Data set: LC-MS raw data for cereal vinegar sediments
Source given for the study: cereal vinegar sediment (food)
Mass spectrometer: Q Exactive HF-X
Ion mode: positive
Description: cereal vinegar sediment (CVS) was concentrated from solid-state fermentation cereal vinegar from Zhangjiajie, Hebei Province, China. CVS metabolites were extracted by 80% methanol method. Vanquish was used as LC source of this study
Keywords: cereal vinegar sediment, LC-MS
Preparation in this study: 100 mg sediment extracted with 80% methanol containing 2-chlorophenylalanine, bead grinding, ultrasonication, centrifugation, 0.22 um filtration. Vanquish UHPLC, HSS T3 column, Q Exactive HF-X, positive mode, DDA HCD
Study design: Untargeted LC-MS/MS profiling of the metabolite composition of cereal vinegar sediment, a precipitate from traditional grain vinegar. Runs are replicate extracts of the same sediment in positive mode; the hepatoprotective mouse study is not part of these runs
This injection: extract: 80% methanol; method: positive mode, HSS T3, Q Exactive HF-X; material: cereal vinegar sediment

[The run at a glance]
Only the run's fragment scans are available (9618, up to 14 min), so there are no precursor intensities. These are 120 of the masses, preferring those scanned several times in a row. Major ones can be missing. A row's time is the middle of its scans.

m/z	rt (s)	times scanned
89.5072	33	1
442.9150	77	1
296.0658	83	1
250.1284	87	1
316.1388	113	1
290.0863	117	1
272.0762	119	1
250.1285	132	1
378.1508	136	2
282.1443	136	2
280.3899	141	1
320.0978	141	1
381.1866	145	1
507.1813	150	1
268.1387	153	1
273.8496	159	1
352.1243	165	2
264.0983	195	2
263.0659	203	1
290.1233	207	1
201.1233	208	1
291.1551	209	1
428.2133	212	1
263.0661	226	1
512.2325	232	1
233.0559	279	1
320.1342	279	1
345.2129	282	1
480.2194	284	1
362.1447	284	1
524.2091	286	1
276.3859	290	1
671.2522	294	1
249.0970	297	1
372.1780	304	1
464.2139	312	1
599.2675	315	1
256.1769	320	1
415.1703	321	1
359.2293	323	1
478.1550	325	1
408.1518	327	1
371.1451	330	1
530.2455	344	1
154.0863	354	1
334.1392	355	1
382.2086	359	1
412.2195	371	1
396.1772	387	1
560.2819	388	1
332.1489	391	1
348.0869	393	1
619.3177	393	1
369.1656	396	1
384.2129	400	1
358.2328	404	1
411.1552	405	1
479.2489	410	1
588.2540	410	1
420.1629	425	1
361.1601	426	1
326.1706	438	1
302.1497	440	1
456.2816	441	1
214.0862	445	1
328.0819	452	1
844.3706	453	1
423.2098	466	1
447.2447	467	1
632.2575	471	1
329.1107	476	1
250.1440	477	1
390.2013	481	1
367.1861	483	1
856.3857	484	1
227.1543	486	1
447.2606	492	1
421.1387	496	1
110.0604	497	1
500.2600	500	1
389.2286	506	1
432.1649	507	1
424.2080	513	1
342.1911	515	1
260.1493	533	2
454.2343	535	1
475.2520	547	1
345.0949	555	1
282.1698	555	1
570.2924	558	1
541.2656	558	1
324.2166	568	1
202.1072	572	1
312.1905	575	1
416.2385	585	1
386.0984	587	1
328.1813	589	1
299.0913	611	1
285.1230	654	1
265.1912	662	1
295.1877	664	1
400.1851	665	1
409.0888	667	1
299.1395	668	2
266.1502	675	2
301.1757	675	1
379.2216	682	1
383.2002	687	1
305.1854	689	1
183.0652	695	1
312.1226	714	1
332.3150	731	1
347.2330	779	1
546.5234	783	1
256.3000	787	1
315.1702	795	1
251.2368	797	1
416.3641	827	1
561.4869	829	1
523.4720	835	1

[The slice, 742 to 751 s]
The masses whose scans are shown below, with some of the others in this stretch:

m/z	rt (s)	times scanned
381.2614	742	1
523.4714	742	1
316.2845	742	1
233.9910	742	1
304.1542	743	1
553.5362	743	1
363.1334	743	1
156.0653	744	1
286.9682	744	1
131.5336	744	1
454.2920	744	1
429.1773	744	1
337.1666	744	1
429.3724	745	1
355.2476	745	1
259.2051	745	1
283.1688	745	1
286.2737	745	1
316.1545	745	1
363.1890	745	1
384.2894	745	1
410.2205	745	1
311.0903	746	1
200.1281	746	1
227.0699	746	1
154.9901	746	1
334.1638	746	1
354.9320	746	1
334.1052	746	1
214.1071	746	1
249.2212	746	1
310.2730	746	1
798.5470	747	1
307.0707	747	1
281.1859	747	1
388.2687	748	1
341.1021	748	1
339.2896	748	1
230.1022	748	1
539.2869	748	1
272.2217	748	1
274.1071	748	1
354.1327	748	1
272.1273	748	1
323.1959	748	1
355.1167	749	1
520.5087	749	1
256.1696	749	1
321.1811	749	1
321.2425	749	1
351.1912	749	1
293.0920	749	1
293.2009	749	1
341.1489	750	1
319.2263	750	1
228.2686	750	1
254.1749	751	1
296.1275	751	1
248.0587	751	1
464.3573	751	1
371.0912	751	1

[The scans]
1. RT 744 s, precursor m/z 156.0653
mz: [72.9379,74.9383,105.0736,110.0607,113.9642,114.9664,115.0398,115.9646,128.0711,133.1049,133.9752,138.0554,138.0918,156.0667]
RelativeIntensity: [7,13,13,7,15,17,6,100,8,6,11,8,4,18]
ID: Ion formula probably C7H10NO3+. This spectrum alone may not be enough to confirm it. Much of the strong signal is not assigned to this ion.

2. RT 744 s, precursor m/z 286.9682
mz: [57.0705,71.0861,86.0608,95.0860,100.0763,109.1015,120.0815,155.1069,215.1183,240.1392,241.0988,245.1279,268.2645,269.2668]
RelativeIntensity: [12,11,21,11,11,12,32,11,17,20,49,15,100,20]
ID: Low-mass fragments fit 86.0608 C4H8NO+, 71.0861 C5H11+, 57.0705 C4H9+.

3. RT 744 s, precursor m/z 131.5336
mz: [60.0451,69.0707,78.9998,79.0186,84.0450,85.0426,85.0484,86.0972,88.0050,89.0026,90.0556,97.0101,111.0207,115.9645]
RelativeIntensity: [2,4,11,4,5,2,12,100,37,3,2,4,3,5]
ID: No annotation.

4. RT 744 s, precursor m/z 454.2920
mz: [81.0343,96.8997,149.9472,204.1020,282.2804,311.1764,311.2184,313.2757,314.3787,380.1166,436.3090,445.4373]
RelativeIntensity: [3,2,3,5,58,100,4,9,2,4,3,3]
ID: Ion formula probably C26H41NNaO4+. This ion alone may not settle the call. Much of the strong signal is not assigned to this ion.

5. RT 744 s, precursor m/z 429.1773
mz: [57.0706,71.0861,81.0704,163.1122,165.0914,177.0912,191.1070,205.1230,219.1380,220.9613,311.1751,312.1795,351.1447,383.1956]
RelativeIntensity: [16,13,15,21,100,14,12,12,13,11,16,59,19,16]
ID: Low-mass fragments fit 163.1122 C11H15O+, 81.0704 C6H9+, 71.0861 C5H11+, 57.0706 C4H9+.

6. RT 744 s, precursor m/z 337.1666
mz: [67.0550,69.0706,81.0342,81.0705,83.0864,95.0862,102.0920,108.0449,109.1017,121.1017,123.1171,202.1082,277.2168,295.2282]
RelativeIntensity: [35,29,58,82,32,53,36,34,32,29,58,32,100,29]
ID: Low-mass fragments fit 123.1171 C9H15+, 121.1017 C9H13+, 109.1017 C8H13+, 108.0449 C6H6NO+, 102.0920 C5H12NO+, 95.0862 C7H11+, 83.0864 C6H11+, 81.0705 C6H9+, 81.0342 C5H5O+, 69.0706 C5H9+, 67.0550 C5H7+.

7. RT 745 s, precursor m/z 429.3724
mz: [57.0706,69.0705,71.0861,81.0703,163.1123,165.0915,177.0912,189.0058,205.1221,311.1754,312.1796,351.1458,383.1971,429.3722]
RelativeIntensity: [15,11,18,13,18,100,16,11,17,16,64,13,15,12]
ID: Ion formula C29H49O2+; adduct and structure open.
Peak formulas, by exact mass: 57.0706: C4H9+; 69.0705: C5H9+; 71.0861: C5H11+; 81.0703: C6H9+; 163.1123: C11H15O+; 165.0915: C10H13O2+; 177.0912: C11H13O2+; 429.3722: precursor

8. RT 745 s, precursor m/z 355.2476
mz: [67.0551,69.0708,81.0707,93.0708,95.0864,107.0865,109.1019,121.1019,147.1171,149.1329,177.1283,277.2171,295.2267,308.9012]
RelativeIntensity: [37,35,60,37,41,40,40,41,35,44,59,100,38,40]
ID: Ion C20H35O5+, likely [M+H]+ of C20H34O5; structure open.
Peak formulas, by exact mass: 67.0551: C5H7+; 69.0708: C5H9+; 81.0707: C6H9+; 93.0708: C7H9+; 95.0864: C7H11+; 107.0865: C8H11+; 109.1019: C8H13+; 121.1019: C9H13+; 147.1171: C11H15+; 149.1329: C11H17+; 177.1283: C12H17O+; 277.2171: C18H29O2+ loss of C2H6O3

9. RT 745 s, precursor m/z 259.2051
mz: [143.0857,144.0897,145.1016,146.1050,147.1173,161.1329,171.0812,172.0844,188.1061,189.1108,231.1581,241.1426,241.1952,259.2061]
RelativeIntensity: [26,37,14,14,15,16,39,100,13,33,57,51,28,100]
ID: Ion formula C18H27O+; adduct and structure open.

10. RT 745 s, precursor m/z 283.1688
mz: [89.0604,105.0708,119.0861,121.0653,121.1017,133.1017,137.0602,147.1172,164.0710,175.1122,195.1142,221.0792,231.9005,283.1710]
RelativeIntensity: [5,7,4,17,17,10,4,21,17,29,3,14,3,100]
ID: Ion formula C19H23O2+; adduct and structure open. This scan alone may not settle the call.
Peak formulas, by exact mass: 105.0708: C8H9+; 119.0861: C9H11+; 121.0653: C8H9O+; 121.1017: C9H13+; 133.1017: C10H13+; 137.0602: C8H9O2+; 147.1172: C11H15+; 175.1122: C12H15O+; 283.1710: precursor

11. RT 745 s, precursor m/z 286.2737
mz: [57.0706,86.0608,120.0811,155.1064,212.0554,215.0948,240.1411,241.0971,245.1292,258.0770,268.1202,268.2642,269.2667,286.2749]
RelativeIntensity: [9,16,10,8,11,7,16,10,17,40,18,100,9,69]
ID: Ion formula C17H36NO2+; adduct and structure open.

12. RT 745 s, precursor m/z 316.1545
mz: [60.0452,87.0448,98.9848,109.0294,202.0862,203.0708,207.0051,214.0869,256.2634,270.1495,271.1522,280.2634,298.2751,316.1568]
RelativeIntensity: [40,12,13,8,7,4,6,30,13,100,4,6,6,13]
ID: Ion formula C18H22NO4+; adduct and structure open.
Peak formulas, by exact mass: 60.0452: C2H6NO+; 87.0448: C4H7O2+; 109.0294: C6H5O2+; 203.0708: C12H11O3+; 214.0869: C13H12NO2+; 270.1495: C17H20NO2+ loss of CH2O2; 316.1568: precursor

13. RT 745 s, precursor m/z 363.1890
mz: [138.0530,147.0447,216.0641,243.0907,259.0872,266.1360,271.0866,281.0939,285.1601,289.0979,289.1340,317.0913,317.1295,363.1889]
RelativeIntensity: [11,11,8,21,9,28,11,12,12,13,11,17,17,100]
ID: Ion formula probably C17H28N2NaO5+. This scan alone may not settle the call.

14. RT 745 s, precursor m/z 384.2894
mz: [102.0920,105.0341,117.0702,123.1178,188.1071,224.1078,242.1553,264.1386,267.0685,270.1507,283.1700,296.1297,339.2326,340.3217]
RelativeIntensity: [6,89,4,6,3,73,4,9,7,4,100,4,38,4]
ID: Neutral losses: C2H7N to 339.2326. Formula candidates: C25H38NO2+ 0.81. If right, neutral C25H37NO2, [M+H]+. Assuming C25H38NO2+: fragments: 339.2326 C23H31O2+, 283.1700 C19H23O2+, 242.1553 C16H20NO+, 123.1178 C9H15+, 105.0341 C7H5O+, 102.0920 C5H12NO+.

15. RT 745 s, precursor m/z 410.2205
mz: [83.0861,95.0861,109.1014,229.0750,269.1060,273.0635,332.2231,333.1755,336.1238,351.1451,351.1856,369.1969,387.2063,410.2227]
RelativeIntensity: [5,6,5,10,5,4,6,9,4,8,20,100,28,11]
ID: Low-mass fragments fit 109.1014 C8H13+, 95.0861 C7H11+. Formula candidates: C21H33ClN3O3+ 0.11.

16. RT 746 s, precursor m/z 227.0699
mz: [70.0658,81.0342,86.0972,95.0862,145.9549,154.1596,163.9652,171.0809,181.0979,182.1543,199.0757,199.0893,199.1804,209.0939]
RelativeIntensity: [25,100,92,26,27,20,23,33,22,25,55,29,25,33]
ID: Neutral losses: CO to 199.0757. Low-mass fragments fit 86.0972 C5H12N+, 81.0342 C5H5O+, 70.0658 C4H8N+.

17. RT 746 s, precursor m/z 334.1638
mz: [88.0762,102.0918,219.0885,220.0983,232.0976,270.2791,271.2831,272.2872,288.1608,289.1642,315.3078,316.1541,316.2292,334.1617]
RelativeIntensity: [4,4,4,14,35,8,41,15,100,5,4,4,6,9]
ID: Ion C18H24NO5+, likely [M+H]+ of C18H23NO5; structure open. Likely class: Carboxylic acids and derivatives.
Peak formulas, by exact mass: 88.0762: C4H10NO+; 220.0983: C12H14NO3+; 232.0976: C13H14NO3+; 288.1608: C17H22NO3+ loss of CH2O2

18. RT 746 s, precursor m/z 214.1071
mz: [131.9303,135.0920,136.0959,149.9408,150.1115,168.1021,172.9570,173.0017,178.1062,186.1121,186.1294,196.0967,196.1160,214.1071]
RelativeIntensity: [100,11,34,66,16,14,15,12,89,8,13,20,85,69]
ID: Ion formula probably C10H16NO4+. This ion alone may not settle the call.

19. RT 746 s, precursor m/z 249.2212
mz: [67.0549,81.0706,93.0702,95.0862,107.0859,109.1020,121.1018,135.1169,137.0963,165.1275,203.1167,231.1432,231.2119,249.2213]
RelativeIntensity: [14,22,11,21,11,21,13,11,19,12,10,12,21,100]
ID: Ion formula C17H29O+; adduct and structure open.
Peak formulas, by exact mass: 67.0549: C5H7+; 81.0706: C6H9+; 93.0702: C7H9+; 95.0862: C7H11+; 107.0859: C8H11+; 109.1020: C8H13+; 121.1018: C9H13+; 135.1169: C10H15+; 137.0963: C9H13O+; 165.1275: C11H17O+ loss of C6H12; 231.2119: C17H27+ loss of H2O; 249.2213: precursor

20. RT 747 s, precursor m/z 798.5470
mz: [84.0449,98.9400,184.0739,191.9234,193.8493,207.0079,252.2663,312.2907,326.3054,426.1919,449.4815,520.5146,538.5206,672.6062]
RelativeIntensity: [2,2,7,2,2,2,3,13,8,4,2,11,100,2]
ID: Ion C40H81NO12P+, likely [M+H]+ of C40H80NO12P; structure open.
Peak formulas, by exact mass: 184.0739: C5H15NO4P+; 312.2907: C19H38NO2+; 538.5206: C34H68NO3+

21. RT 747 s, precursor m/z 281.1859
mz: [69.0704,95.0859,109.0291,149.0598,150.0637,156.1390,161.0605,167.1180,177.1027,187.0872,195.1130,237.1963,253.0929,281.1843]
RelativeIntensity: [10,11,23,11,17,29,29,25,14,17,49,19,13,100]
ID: Neutral losses: CO2 to 237.1963. Low-mass fragments fit 156.1390 C9H18NO+, 109.0291 C6H5O2+, 95.0859 C7H11+, 69.0704 C5H9+. Formula candidates: C15H25N2O3+ 0.38.

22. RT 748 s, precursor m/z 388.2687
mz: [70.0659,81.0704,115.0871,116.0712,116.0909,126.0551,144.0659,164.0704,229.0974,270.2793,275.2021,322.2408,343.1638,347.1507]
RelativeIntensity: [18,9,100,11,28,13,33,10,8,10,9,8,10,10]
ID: Low-mass fragments fit 144.0659 C6H10NO3+, 116.0712 C5H10NO2+, 115.0871 C5H11N2O+, 81.0704 C6H9+, 70.0659 C4H8N+.

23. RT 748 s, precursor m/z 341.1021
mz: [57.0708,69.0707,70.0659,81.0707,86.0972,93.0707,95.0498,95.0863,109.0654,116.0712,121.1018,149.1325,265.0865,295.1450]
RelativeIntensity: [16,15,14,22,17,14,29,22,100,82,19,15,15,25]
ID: Low-mass fragments fit 121.1018 C9H13+, 116.0712 C5H10NO2+, 109.0654 C7H9O+, 95.0863 C7H11+, 95.0498 C6H7O+, 93.0707 C7H9+, 86.0972 C5H12N+, 81.0707 C6H9+, 70.0659 C4H8N+, 69.0707 C5H9+, 57.0708 C4H9+.

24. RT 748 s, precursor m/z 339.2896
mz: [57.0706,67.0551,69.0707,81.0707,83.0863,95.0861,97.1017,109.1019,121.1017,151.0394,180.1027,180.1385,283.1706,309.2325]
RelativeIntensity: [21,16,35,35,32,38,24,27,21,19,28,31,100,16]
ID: Ion formula C21H39O3+; adduct and structure open.
Peak formulas, by exact mass: 57.0706: C4H9+; 67.0551: C5H7+; 69.0707: C5H9+; 81.0707: C6H9+; 83.0863: C6H11+; 95.0861: C7H11+; 97.1017: C7H13+; 109.1019: C8H13+; 121.1017: C9H13+

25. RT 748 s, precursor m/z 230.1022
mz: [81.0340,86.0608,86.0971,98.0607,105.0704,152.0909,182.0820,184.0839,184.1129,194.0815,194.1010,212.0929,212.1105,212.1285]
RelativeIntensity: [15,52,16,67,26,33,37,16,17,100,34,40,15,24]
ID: Ion formula C10H16NO5+; adduct and structure open.
Peak formulas, by exact mass: 81.0340: C5H5O+; 86.0608: C4H8NO+; 86.0971: C5H12N+; 98.0607: C5H8NO+; 105.0704: C8H9+; 182.0820: C9H12NO3+ loss of CH4O2; 194.0815: C10H12NO3+ loss of 2 H2O; 212.0929: C10H14NO4+ loss of H2O

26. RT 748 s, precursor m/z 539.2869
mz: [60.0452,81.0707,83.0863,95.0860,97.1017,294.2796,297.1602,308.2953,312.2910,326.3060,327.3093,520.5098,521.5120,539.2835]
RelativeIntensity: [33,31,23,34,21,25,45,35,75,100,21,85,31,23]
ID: Low-mass fragments fit 97.1017 C7H13+, 95.0860 C7H11+, 83.0863 C6H11+, 81.0707 C6H9+, 60.0452 C2H6NO+.

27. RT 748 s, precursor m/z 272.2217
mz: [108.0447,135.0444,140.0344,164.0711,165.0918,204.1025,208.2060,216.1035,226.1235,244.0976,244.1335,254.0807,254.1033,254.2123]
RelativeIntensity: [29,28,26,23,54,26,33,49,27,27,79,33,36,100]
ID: Ion C15H30NO3+, likely [M+H]+ of C15H29NO3; structure open.

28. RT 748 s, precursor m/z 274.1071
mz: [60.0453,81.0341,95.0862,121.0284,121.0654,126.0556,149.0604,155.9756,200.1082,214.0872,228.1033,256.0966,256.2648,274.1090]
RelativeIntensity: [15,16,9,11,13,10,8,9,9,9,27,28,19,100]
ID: Ion formula probably C15H16NO4+.
Chance of each structure for C15H15NO4 [M+H]+: O=C(O)c1cccc(N2C(=O)C3CCCCC3C2=O)c1, p=0.15; none of these, p=0.85
Peak formulas, by exact mass: 60.0453: C2H6NO+; 81.0341: C5H5O+; 95.0862: C7H11+; 121.0284: C7H5O2+; 121.0654: C8H9O+; 126.0556: C6H8NO2+; 149.0604: C9H9O2+; 200.1082: C13H14NO+ loss of C2H2O3; 214.0872: C13H12NO2+ loss of C2H4O2; 228.1033: C14H14NO2+ loss of CH2O2; 274.1090: precursor

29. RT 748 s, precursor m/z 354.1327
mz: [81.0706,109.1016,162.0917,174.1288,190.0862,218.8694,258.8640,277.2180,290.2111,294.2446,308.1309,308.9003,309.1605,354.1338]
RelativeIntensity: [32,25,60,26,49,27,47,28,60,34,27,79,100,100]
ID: Low-mass fragments fit 174.1288 C12H16N+, 109.1016 C8H13+, 81.0706 C6H9+.

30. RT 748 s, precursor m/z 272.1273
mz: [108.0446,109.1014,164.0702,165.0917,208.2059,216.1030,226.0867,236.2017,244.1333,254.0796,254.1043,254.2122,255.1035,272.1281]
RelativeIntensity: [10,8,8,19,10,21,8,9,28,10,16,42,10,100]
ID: Ion formula probably C16H18NO3+. This scan alone may not settle the call.
Peak formulas, by exact mass: 108.0446: C6H6NO+; 109.1014: C8H13+; 165.0917: C10H13O2+; 216.1030: C13H14NO2+ loss of C3H4O; 226.0867: C14H12NO2+ loss of C2H6O; 255.1035: C16H15O3+ loss of NH3; 272.1281: precursor

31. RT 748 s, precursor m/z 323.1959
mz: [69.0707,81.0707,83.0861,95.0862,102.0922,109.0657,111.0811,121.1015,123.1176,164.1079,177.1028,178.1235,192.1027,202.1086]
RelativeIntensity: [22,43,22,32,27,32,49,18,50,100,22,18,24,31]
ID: Ion formula probably C17H27N2O4+.
Peak formulas, by exact mass: 69.0707: C5H9+; 81.0707: C6H9+; 83.0861: C6H11+; 95.0862: C7H11+; 102.0922: C5H12NO+; 109.0657: C7H9O+; 111.0811: C7H11O+; 121.1015: C9H13+; 123.1176: C9H15+; 164.1079: C10H14NO+; 177.1028: C10H13N2O+; 178.1235: C11H16NO+; 192.1027: C11H14NO2+; 202.1086: C9H16NO4+

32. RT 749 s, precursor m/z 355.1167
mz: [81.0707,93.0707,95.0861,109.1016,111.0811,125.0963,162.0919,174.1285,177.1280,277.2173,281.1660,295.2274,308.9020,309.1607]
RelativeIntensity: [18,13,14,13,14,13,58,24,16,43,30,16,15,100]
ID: Low-mass fragments fit 174.1285 C12H16N+, 111.0811 C7H11O+, 109.1016 C8H13+, 95.0861 C7H11+, 93.0707 C7H9+, 81.0707 C6H9+.

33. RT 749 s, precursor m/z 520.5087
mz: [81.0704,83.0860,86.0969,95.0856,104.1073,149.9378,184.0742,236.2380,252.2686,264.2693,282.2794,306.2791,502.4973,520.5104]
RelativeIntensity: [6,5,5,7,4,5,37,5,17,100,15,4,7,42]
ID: Precursor ion composition C34H66NO2+; no structure assigned.
Peak formulas, by exact mass: 81.0704: C6H9+; 83.0860: C6H11+; 86.0969: C5H12N+; 95.0856: C7H11+; 104.1073: C5H14NO+; 236.2380: C16H30N+; 264.2693: C18H34N+; 282.2794: C18H36NO+; 520.5104: precursor

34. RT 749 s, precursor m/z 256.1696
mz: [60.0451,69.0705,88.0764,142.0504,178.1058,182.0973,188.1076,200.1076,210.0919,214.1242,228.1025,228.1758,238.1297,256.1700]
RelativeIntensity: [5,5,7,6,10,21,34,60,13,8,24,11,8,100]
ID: Ion formula probably C17H22NO+.
Peak formulas, by exact mass: 60.0451: C2H6NO+; 69.0705: C5H9+; 88.0764: C4H10NO+; 182.0973: C13H12N+ loss of C4H10O; 188.1076: C12H14NO+ loss of C5H8; 200.1076: C13H14NO+ loss of C4H8; 214.1242: C14H16NO+ loss of C3H6; 228.1758: C16H22N+ loss of CO; 256.1700: precursor

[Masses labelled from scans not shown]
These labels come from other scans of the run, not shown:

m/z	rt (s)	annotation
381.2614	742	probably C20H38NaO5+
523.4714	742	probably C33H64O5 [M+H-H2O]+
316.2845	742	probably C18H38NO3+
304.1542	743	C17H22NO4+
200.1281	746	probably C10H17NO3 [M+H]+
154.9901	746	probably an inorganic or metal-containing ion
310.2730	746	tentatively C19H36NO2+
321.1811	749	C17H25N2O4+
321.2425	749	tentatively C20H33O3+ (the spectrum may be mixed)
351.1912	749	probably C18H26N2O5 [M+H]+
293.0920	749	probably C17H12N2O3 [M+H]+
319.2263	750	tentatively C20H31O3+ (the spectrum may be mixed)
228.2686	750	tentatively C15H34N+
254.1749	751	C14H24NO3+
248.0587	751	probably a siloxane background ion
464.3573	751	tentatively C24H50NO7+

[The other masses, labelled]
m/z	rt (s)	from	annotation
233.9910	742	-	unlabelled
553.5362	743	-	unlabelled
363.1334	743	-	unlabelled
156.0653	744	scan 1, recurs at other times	tentatively C7H10NO3+ (the spectrum may be mixed) (perhaps background, or a peak's tail)
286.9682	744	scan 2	unlabelled
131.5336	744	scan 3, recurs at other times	unlabelled (perhaps background, or a peak's tail)
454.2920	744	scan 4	tentatively C26H41NNaO4+ (the spectrum may be mixed)
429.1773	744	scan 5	unlabelled
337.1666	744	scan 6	unlabelled
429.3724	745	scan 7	C29H49O2+
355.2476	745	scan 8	probably C20H34O5 [M+H]+
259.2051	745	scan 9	probably C18H27O+
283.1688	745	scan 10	probably C19H23O2+
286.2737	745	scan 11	probably C17H36NO2+
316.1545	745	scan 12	C18H22NO4+
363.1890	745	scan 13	tentatively C17H28N2NaO5+
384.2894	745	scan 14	unlabelled
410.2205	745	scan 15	unlabelled
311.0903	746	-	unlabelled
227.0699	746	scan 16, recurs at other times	unlabelled (perhaps background, or a peak's tail)
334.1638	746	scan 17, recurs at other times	probably C18H23NO5 [M+H]+ (perhaps background, or a peak's tail)
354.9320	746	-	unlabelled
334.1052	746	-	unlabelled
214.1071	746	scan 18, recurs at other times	tentatively C10H16NO4+ (perhaps background, or a peak's tail)
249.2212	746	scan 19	C17H29O+
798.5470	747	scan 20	probably C40H80NO12P [M+H]+
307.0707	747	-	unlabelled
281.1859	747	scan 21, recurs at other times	unlabelled (perhaps background, or a peak's tail)
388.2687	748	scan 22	unlabelled
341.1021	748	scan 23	unlabelled
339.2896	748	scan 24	C21H39O3+
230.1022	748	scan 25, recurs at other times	C10H16NO5+ (perhaps background, or a peak's tail)
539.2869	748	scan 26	unlabelled
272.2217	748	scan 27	probably C15H29NO3 [M+H]+
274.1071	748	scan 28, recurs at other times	tentatively C15H16NO4+ (perhaps background, or a peak's tail)
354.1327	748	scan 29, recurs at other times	unlabelled (perhaps background, or a peak's tail)
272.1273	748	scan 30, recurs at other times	tentatively C16H18NO3+ (perhaps background, or a peak's tail)
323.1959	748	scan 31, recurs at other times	tentatively C17H27N2O4+ (perhaps background, or a peak's tail)
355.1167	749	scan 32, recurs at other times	unlabelled (perhaps background, or a peak's tail)
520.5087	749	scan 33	C34H66NO2+
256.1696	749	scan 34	tentatively C17H22NO+
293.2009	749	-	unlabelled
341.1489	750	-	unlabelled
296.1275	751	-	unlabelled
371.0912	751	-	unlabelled